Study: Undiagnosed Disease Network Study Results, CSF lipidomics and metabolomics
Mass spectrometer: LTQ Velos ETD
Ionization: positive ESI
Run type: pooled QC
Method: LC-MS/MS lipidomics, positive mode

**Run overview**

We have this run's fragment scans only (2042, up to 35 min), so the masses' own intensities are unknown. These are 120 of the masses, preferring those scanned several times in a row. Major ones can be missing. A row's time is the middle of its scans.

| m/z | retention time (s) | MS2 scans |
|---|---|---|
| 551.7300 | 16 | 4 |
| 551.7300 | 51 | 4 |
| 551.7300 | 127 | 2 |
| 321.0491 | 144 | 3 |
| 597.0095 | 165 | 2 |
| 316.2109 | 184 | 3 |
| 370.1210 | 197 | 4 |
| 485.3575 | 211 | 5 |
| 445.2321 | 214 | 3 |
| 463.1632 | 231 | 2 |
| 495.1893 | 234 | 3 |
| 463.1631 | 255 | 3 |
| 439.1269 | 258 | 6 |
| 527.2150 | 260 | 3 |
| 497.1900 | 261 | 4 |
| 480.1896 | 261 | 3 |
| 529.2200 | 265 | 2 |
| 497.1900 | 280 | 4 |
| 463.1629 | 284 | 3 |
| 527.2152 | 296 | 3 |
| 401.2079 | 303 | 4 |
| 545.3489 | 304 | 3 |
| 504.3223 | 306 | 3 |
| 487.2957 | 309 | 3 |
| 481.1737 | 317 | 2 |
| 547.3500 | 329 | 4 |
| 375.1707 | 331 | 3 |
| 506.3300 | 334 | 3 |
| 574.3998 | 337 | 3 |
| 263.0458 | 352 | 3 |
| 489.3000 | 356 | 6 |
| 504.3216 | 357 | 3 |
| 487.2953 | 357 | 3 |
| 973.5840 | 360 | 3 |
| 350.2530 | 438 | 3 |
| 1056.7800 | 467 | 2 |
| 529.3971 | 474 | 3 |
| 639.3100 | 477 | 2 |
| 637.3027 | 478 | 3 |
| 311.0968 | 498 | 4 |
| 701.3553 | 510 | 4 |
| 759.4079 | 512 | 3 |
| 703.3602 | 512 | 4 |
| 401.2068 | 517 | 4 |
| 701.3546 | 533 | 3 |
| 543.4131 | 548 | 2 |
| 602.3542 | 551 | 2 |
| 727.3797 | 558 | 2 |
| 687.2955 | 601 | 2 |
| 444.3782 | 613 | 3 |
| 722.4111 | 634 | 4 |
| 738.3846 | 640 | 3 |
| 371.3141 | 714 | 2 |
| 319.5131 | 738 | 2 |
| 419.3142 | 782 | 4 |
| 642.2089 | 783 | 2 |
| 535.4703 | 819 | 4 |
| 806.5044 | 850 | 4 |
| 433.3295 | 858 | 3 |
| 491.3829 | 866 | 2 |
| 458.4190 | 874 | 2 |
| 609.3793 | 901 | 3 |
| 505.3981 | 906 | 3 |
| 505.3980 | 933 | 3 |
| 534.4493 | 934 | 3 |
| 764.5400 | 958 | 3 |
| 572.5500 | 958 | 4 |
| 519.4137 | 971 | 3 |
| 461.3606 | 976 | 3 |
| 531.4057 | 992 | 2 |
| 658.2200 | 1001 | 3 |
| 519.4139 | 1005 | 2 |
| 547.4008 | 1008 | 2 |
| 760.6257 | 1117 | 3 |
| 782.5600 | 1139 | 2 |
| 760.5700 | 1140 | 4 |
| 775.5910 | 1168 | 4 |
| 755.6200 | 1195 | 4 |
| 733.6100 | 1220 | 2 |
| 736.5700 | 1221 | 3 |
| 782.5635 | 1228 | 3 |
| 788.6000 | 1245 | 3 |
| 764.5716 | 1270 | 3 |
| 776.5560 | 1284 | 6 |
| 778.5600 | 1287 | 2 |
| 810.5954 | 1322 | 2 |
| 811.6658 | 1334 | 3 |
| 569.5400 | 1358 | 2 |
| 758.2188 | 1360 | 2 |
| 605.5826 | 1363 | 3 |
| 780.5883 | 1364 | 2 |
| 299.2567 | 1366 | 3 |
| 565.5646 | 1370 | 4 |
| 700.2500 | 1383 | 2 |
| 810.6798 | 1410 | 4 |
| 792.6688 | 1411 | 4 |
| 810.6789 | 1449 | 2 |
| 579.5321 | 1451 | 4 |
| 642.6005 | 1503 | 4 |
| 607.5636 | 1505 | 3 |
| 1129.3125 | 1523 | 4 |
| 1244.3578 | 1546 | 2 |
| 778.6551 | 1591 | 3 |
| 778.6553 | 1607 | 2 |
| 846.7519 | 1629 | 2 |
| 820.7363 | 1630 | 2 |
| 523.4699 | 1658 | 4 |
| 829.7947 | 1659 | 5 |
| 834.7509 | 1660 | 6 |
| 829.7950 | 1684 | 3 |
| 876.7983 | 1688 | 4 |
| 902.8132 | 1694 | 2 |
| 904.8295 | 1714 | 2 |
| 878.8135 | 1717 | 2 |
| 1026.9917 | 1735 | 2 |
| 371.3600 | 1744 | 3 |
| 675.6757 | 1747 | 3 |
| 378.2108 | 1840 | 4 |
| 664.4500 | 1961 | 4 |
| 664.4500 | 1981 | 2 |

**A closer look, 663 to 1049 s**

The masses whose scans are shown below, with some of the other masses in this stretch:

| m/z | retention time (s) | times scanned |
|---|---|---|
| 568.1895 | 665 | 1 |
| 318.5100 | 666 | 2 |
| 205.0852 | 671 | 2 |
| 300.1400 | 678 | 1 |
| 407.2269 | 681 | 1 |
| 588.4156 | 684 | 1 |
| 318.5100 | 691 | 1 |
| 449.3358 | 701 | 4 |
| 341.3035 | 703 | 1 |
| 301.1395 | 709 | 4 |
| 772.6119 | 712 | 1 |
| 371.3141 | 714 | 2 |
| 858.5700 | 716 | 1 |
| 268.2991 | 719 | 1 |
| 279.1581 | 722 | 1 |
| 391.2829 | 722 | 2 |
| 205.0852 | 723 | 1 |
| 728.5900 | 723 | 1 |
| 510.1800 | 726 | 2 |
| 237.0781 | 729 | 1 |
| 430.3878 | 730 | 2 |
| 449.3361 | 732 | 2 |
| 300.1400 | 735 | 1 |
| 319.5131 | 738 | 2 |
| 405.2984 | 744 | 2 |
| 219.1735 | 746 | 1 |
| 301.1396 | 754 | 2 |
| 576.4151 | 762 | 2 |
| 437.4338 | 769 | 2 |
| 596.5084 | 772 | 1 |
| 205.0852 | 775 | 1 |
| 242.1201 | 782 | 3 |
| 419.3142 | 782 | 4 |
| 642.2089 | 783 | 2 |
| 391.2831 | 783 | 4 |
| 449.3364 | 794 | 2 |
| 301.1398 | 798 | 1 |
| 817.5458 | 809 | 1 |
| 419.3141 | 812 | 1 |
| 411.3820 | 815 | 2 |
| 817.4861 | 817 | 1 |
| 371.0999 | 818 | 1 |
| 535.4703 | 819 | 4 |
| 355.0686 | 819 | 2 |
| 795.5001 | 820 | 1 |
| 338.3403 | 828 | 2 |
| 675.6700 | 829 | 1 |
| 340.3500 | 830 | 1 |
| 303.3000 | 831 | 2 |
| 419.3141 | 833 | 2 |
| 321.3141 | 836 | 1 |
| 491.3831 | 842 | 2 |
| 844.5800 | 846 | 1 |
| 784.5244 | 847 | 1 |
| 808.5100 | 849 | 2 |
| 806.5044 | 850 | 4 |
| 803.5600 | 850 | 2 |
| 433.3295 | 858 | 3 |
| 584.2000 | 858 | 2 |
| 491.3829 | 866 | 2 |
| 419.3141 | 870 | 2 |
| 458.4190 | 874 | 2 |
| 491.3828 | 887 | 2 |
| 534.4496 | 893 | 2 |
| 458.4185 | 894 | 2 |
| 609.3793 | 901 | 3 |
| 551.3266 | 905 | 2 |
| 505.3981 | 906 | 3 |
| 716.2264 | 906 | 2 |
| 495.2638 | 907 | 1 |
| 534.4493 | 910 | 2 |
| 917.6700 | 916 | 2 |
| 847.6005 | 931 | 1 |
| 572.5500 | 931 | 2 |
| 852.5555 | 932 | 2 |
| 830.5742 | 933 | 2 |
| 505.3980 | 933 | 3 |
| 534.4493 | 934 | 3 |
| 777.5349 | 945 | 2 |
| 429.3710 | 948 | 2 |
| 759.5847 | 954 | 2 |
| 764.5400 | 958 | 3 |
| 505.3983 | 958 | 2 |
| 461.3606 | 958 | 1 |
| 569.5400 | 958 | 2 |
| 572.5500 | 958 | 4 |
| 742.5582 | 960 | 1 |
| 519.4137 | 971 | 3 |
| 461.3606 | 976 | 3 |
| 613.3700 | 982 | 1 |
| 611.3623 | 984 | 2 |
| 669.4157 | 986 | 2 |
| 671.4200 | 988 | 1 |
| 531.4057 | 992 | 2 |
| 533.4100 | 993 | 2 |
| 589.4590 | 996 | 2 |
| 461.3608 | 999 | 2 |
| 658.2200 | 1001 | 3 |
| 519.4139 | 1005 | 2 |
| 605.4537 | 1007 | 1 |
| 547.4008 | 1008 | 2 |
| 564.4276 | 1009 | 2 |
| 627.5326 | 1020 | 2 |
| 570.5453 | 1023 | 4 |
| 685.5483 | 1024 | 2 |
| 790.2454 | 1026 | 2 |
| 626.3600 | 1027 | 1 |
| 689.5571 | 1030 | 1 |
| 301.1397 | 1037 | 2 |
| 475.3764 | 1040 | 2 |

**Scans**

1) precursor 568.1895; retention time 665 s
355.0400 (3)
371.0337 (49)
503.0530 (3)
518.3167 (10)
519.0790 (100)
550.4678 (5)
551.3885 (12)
Reads as siloxane background ion. This scan alone may not settle the call. (p = 0.93)

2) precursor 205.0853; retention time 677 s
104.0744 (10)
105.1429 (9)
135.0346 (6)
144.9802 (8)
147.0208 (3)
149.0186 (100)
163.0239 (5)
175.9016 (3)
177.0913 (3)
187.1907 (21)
Tentative composition C12H13O3+. May be an in-source fragment. Some main peaks are unassigned, so the spectrum may be mixed.

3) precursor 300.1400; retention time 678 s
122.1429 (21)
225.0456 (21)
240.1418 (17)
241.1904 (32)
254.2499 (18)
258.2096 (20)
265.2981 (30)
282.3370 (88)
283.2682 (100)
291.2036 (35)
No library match. No confident formula.

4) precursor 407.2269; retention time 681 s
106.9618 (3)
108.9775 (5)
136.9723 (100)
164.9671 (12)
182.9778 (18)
Likely formula C20H38O4S2 ([M+H]+, ion C20H39O4S2+). (p = 0.96).
Candidates for C20H38O4S2 [M+H]+, with the chance of each:
  CCCCC(CC)COC(=O)CSSCC(=O)OCC(CC)CCCC (8%)
  CC(C)CCCCCOC(=O)CSSCC(=O)OCCCCCC(C)C (5%)
  CCCCCCCCCCCCCCCCOC(=O)CSSCC(=O)O (in silico) (4%)
  CC(C)CCC(C)COC(=O)CSSCC(=O)OCC(C)CCC(C)C (3%)
  CCCCC(CCC)OC(=O)CSSCC(=O)OC(CCC)CCCC (3%)
  other (77%)
Annotated peaks:
  108.9775 C2H5OS2+
  136.9723 C3H5O2S2+
  164.9671 C4H5O3S2+
  182.9778 C4H7O4S2+

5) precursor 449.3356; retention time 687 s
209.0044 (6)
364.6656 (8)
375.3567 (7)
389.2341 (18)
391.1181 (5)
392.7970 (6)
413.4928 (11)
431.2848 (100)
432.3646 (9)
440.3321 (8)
Tentative composition C26H45N2O4+. This scan alone may not settle the call. Some main peaks are unassigned, so the spectrum may be mixed.

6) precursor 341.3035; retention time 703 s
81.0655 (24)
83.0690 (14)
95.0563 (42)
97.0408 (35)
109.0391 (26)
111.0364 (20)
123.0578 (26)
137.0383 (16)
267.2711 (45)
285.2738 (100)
Tentative composition C21H41O3+. This scan alone may not settle the call. Some main peaks are unassigned, so the spectrum may be mixed.

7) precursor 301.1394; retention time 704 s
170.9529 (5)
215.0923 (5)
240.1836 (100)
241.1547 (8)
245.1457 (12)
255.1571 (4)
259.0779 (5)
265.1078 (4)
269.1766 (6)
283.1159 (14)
The ion is C16H22NaO4+. Another ion of the same compound would help confirm this.

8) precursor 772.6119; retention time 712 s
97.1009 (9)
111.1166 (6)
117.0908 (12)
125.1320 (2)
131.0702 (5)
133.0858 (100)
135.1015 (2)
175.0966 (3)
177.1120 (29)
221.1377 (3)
[M+NH4]+ of C40H82O12; a weak lead is CCCCCCCCCCCCCCCCCCOCCOCCOCCOCCOCCOCCOCCOCCOCCOCCOCCO or something close to it. (p = 0.60).
Annotated peaks:
  97.1009 C7H13+
  111.1166 C8H15+
  117.0908 C6H13O2+
  131.0702 C6H11O3+
  133.0858 C6H13O3+
  177.1120 C8H17O4+

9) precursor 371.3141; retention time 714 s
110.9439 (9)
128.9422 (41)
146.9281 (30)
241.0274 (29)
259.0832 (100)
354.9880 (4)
The ion is C22H43O4+. This scan alone may not settle the call. Some main peaks are unassigned, so the spectrum may be mixed.

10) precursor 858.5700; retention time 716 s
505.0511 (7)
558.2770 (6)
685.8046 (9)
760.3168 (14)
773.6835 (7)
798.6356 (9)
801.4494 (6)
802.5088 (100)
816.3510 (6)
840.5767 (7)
Tentative composition C50H76N5O7+. Another ion of the same compound would help confirm this. (p = 0.63).
Annotated peaks:
  802.5088 C46H68N5O7+

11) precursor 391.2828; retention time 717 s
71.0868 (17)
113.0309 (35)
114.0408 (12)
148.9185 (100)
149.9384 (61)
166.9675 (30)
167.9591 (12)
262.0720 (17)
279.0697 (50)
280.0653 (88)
Tentative composition C24H39O4+. This scan alone may not settle the call. Some main peaks are unassigned, so the spectrum may be mixed.

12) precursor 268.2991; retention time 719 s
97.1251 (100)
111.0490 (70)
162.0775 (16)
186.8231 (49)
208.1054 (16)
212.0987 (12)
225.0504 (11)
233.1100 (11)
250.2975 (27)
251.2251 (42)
Tentative composition C18H38N+.

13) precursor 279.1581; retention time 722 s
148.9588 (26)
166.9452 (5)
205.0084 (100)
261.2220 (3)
Tentative composition C16H23O4+. Some main peaks are unassigned, so the spectrum may be mixed.

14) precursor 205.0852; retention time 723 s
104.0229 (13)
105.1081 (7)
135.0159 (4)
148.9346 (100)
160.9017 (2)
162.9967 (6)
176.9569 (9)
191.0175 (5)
The ion is C12H13O3+. This scan alone may not settle the call. Some main peaks are unassigned, so the spectrum may be mixed.

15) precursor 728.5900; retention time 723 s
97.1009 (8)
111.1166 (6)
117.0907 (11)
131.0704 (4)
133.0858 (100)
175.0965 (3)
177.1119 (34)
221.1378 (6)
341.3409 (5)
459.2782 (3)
[M+NH4]+ of C38H78O11; a weak lead is CCCCCCCCCCCCCCCCCCOCCOCCOCCOCCOCCOCCOCCOCCOCCOCCO or something close to it. (p = 0.62).
Annotated peaks:
  97.1009 C7H13+
  111.1166 C8H15+
  117.0907 C6H13O2+
  131.0704 C6H11O3+
  341.3409 C22H45O2+

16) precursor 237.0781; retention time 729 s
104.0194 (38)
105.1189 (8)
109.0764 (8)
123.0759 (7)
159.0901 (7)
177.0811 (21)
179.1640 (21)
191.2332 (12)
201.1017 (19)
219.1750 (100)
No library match. No confident formula. Mass differences fit HCl to 201.1017. Fragments with one fitting formula: 109.0764 C6H9N2+.

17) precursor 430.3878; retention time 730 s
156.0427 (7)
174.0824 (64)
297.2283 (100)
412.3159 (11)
The ion is C25H52NO4+. This scan alone may not settle the call. Some main peaks are unassigned, so the spectrum may be mixed.

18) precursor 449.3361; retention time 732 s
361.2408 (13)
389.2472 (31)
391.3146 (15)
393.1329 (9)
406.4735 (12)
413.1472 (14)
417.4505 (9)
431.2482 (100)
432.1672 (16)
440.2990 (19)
Tentative composition C26H45N2O4+. This scan alone may not settle the call. Some main peaks are unassigned, so the spectrum may be mixed.

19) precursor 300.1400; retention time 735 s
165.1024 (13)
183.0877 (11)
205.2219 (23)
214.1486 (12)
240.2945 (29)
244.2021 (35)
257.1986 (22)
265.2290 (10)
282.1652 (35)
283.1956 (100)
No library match. No confident formula.

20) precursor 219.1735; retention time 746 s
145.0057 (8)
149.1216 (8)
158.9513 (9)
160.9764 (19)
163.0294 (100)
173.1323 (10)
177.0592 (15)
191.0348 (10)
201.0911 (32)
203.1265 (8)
Tentative composition C15H23O+. This scan alone may not settle the call. Some main peaks are unassigned, so the spectrum may be mixed.

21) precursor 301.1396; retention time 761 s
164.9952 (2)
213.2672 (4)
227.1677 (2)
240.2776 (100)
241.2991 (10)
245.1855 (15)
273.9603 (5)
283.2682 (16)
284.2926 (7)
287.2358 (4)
Tentative composition C16H22NaO4+. This scan alone may not settle the call.

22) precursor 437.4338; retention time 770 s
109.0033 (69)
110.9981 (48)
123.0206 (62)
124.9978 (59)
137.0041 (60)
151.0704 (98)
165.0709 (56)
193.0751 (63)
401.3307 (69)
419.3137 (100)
The ion is C29H57O2+. This scan alone may not settle the call. Some main peaks are unassigned, so the spectrum may be mixed.

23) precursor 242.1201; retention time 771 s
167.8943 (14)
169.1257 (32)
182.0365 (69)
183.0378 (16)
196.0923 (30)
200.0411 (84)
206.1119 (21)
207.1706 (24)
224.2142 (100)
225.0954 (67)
Tentative composition C12H20NO2S+. Some main peaks are unassigned, so the spectrum may be mixed.

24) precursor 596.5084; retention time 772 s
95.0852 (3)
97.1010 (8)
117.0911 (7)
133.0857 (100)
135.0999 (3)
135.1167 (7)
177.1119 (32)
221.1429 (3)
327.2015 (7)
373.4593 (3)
[M+NH4]+ of C32H66O8; a weak lead is CCCCCCCCCCCCCCCCCCOCCOCCOCCOCCOCCOCCOCCO or something close to it. (p = 0.66).
Annotated peaks:
  97.1010 C7H13+
  117.0911 C6H13O2+
  135.1167 C10H15+
  327.2015 C14H31O8+

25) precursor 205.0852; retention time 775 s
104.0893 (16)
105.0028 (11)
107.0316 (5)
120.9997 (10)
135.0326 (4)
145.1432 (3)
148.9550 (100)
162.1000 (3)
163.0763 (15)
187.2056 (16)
Tentative composition C12H13O3+. This scan alone may not settle the call. Some main peaks are unassigned, so the spectrum may be mixed.

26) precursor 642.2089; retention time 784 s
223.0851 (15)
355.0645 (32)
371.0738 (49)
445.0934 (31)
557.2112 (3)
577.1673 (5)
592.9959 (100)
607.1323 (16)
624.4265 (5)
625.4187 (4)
Reads as siloxane background ion. This scan alone may not settle the call. (p = 0.93)

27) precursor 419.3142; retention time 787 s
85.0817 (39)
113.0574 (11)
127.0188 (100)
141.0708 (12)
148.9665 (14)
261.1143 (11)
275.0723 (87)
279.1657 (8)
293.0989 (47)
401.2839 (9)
The ion is C26H43O4+. This scan alone may not settle the call. Some main peaks are unassigned, so the spectrum may be mixed.

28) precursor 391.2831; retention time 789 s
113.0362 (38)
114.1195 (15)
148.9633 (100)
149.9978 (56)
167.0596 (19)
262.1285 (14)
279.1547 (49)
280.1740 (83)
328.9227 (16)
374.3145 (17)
Tentative composition C24H39O4+. This scan alone may not settle the call. Some main peaks are unassigned, so the spectrum may be mixed.

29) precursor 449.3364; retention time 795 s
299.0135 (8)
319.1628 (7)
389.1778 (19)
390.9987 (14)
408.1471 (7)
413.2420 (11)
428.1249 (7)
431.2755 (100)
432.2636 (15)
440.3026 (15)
Tentative composition C26H45N2O4+. This scan alone may not settle the call. Some main peaks are unassigned, so the spectrum may be mixed.

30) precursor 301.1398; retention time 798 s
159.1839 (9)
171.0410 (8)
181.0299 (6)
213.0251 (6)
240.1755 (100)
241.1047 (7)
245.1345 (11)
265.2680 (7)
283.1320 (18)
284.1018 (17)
The ion is C16H22NaO4+. Another ion of the same compound would help confirm this.

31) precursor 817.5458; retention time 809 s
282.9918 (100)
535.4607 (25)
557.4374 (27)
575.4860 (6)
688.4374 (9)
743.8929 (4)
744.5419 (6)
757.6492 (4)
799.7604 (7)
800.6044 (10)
Tentative composition C48H73N4O7+. Another ion of the same compound would help confirm this. Some main peaks are unassigned, so the spectrum may be mixed.

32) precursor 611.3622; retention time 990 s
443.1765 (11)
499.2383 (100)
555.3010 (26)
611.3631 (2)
Tentative composition C40H52O3P+. (p = 0.66).
Candidates for C40H51O3P [M+H]+, with the chance of each:
  CC(C)(C)c1ccc(OP(Oc2ccc(-c3ccccc3)cc2)Oc2ccc(C(C)(C)C)cc2C(C)(C)C)c(C(C)(C)C)c1 (in silico) (10%)
  other (90%)
Annotated peaks:
  443.1765 C28H28O3P+
  499.2383 C32H36O3P+
  555.3010 C36H44O3P+
  611.3631 C40H52O3P+ (precursor)

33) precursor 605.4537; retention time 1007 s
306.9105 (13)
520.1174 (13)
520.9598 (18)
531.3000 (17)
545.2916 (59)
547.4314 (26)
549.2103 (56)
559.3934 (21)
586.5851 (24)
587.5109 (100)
Tentative composition C40H61O4+. This scan alone may not settle the call. Some main peaks are unassigned, so the spectrum may be mixed.

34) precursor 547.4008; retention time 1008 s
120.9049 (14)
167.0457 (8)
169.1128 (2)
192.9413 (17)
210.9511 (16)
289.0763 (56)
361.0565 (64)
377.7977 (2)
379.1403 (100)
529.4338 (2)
Tentative composition C30H59O6S+. This scan alone may not settle the call. Some main peaks are unassigned, so the spectrum may be mixed.

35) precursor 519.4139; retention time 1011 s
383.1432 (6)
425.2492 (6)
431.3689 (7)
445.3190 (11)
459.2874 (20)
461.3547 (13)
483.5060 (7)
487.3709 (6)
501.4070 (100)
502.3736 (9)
Tentative composition C31H55N2O4+. This scan alone may not settle the call.

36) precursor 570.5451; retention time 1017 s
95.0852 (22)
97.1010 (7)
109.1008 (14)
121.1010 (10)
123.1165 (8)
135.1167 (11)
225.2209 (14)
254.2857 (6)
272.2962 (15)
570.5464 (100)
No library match. No confident formula. Fragments with one fitting formula: 135.1167 C10H15+, 123.1165 C9H15+, 121.1010 C9H13+, 109.1008 C8H13+, 97.1010 C7H13+, 95.0852 C7H11+.

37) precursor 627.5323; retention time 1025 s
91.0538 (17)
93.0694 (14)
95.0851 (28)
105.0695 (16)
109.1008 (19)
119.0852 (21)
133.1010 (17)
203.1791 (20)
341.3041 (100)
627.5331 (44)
Tentative composition C41H71O4+.
Annotated peaks:
  91.0538 C7H7+
  93.0694 C7H9+
  95.0851 C7H11+
  105.0695 C8H9+
  109.1008 C8H13+
  119.0852 C9H11+
  133.1010 C10H13+
  203.1791 C15H23+
  341.3041 C21H41O3+
  627.5331 C41H71O4+ (precursor)

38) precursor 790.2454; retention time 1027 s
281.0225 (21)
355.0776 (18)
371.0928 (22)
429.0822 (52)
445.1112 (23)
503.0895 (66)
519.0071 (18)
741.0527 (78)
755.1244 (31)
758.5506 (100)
Reads as siloxane background ion. This scan alone may not settle the call. (p = 0.93)

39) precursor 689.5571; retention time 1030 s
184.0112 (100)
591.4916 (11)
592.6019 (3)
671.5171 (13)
Tentative composition C38H78N2O6P+.

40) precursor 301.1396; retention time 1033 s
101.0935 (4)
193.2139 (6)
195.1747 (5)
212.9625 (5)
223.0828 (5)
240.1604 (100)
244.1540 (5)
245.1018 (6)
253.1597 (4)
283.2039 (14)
The ion is C16H22NaO4+. Another ion of the same compound would help confirm this.

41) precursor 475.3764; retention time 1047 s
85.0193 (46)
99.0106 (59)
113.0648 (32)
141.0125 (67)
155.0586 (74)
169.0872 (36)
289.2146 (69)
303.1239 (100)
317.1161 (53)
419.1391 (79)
The ion is C30H51O4+. This scan alone may not settle the call. Some main peaks are unassigned, so the spectrum may be mixed.

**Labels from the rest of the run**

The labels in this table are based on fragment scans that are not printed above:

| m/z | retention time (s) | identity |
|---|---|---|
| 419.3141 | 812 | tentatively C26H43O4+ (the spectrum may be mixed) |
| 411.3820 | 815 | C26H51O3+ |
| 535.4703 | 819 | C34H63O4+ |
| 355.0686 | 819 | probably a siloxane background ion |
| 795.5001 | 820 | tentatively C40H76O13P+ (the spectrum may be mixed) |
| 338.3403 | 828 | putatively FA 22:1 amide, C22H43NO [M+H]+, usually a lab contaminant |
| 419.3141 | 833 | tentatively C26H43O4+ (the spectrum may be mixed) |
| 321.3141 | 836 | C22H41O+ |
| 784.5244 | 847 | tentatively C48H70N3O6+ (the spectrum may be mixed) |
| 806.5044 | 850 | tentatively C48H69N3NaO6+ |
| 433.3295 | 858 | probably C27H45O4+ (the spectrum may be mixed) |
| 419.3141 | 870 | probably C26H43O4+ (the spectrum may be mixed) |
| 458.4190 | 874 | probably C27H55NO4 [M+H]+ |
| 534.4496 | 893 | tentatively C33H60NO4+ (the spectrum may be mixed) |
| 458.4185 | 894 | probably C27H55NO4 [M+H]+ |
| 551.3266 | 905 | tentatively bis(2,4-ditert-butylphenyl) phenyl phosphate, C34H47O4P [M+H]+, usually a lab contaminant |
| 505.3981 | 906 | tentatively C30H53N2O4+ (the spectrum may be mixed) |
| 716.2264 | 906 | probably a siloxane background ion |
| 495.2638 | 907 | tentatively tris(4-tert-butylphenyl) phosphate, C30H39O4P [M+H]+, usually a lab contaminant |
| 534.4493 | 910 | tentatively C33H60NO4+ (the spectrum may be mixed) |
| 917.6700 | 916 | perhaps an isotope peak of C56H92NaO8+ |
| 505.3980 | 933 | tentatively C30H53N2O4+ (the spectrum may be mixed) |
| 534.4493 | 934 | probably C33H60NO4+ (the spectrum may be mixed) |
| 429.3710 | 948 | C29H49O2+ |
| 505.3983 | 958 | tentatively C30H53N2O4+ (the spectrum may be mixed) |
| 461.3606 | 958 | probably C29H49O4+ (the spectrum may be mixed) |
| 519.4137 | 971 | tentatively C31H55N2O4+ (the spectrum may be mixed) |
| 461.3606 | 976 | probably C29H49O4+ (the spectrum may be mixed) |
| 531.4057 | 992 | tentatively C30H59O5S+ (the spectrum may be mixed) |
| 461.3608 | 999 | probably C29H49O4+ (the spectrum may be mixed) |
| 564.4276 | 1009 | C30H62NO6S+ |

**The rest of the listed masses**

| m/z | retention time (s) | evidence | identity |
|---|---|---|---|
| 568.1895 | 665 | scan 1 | probably a siloxane background ion |
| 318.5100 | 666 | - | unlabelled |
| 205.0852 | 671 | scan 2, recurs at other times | tentatively C12H13O3+ (the spectrum may be mixed) (perhaps background, or a peak's tail) |
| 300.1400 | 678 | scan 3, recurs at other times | unlabelled (perhaps background, or a peak's tail) |
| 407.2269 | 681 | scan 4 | probably C20H38O4S2 [M+H]+ |
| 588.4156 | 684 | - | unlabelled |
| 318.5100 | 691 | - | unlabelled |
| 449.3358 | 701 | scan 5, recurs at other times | tentatively C26H45N2O4+ (the spectrum may be mixed) (perhaps background, or a peak's tail) |
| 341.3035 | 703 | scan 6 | tentatively C21H41O3+ (the spectrum may be mixed) |
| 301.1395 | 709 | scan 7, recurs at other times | probably C16H22NaO4+ (perhaps background, or a peak's tail) |
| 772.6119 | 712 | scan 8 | tentatively CCCCCCCCCCCCCCCCCCOCCOCCOCCOCCOCCOCCOCCOCCOCCOCCOCCO or an isomer, C40H82O12 [M+NH4]+, usually a lab contaminant |
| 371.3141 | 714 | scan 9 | probably C22H43O4+ (the spectrum may be mixed) |
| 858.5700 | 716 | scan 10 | tentatively C50H76N5O7+ |
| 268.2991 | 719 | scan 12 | tentatively C18H38N+ |
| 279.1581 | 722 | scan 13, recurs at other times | tentatively C16H23O4+ (the spectrum may be mixed) (perhaps background, or a peak's tail) |
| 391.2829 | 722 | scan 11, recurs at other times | tentatively C24H39O4+ (the spectrum may be mixed) (perhaps background, or a peak's tail) |
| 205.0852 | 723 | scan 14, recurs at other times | probably C12H13O3+ (the spectrum may be mixed) (perhaps background, or a peak's tail) |
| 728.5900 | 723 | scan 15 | tentatively CCCCCCCCCCCCCCCCCCOCCOCCOCCOCCOCCOCCOCCOCCOCCOCCO or an isomer, C38H78O11 [M+NH4]+, usually a lab contaminant |
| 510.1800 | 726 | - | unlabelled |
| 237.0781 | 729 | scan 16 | unlabelled |
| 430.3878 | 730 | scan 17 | probably C25H52NO4+ (the spectrum may be mixed) |
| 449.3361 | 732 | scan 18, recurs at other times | tentatively C26H45N2O4+ (the spectrum may be mixed) (perhaps background, or a peak's tail) |
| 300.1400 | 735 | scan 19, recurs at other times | unlabelled (perhaps background, or a peak's tail) |
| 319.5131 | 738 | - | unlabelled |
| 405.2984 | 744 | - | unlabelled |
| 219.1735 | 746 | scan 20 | tentatively C15H23O+ (the spectrum may be mixed) |
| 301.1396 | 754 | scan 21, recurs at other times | tentatively C16H22NaO4+ (perhaps background, or a peak's tail) |
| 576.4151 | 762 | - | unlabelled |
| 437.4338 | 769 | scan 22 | probably C29H57O2+ (the spectrum may be mixed) |
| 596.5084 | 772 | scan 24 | tentatively CCCCCCCCCCCCCCCCCCOCCOCCOCCOCCOCCOCCOCCO or an isomer, C32H66O8 [M+NH4]+, usually a lab contaminant |
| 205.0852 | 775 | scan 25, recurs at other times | tentatively C12H13O3+ (the spectrum may be mixed) (perhaps background, or a peak's tail) |
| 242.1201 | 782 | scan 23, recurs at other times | tentatively C12H20NO2S+ (the spectrum may be mixed) (perhaps background, or a peak's tail) |
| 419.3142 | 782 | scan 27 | probably C26H43O4+ (the spectrum may be mixed) |
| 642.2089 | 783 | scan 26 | probably a siloxane background ion |
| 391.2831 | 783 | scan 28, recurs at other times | tentatively C24H39O4+ (the spectrum may be mixed) (perhaps background, or a peak's tail) |
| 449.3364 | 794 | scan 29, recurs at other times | tentatively C26H45N2O4+ (the spectrum may be mixed) (perhaps background, or a peak's tail) |
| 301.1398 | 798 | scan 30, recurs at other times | probably C16H22NaO4+ (perhaps background, or a peak's tail) |
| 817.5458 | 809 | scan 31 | tentatively C48H73N4O7+ (the spectrum may be mixed) |
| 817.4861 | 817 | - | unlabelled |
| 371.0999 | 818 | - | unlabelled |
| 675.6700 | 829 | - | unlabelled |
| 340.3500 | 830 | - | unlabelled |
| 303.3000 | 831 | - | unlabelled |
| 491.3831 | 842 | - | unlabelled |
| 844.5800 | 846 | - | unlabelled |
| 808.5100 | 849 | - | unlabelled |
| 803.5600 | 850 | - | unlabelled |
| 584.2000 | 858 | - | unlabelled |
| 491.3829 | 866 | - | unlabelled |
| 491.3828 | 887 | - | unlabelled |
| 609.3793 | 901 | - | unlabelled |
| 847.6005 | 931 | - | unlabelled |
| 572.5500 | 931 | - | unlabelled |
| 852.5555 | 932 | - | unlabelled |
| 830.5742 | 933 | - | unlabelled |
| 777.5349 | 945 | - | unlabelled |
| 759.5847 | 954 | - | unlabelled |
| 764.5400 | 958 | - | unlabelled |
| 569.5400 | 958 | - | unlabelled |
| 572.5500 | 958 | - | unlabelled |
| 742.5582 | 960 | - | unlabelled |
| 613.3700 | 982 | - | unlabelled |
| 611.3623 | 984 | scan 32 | tentatively C40H52O3P+ |
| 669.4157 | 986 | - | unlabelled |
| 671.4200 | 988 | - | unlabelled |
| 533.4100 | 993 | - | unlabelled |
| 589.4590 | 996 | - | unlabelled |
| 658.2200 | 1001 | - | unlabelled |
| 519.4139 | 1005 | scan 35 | tentatively C31H55N2O4+ |
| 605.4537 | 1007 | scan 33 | tentatively C40H61O4+ (the spectrum may be mixed) |
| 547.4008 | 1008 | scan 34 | tentatively C30H59O6S+ (the spectrum may be mixed) |
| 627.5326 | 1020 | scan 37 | tentatively C41H71O4+ |
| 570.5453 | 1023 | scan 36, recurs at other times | unlabelled (perhaps background, or a peak's tail) |
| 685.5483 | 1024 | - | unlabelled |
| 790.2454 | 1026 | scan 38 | probably a siloxane background ion |
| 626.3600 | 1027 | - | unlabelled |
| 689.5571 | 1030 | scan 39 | tentatively C38H78N2O6P+ |
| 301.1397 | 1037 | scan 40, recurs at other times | probably C16H22NaO4+ (perhaps background, or a peak's tail) |
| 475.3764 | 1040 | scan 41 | probably C30H51O4+ (the spectrum may be mixed) |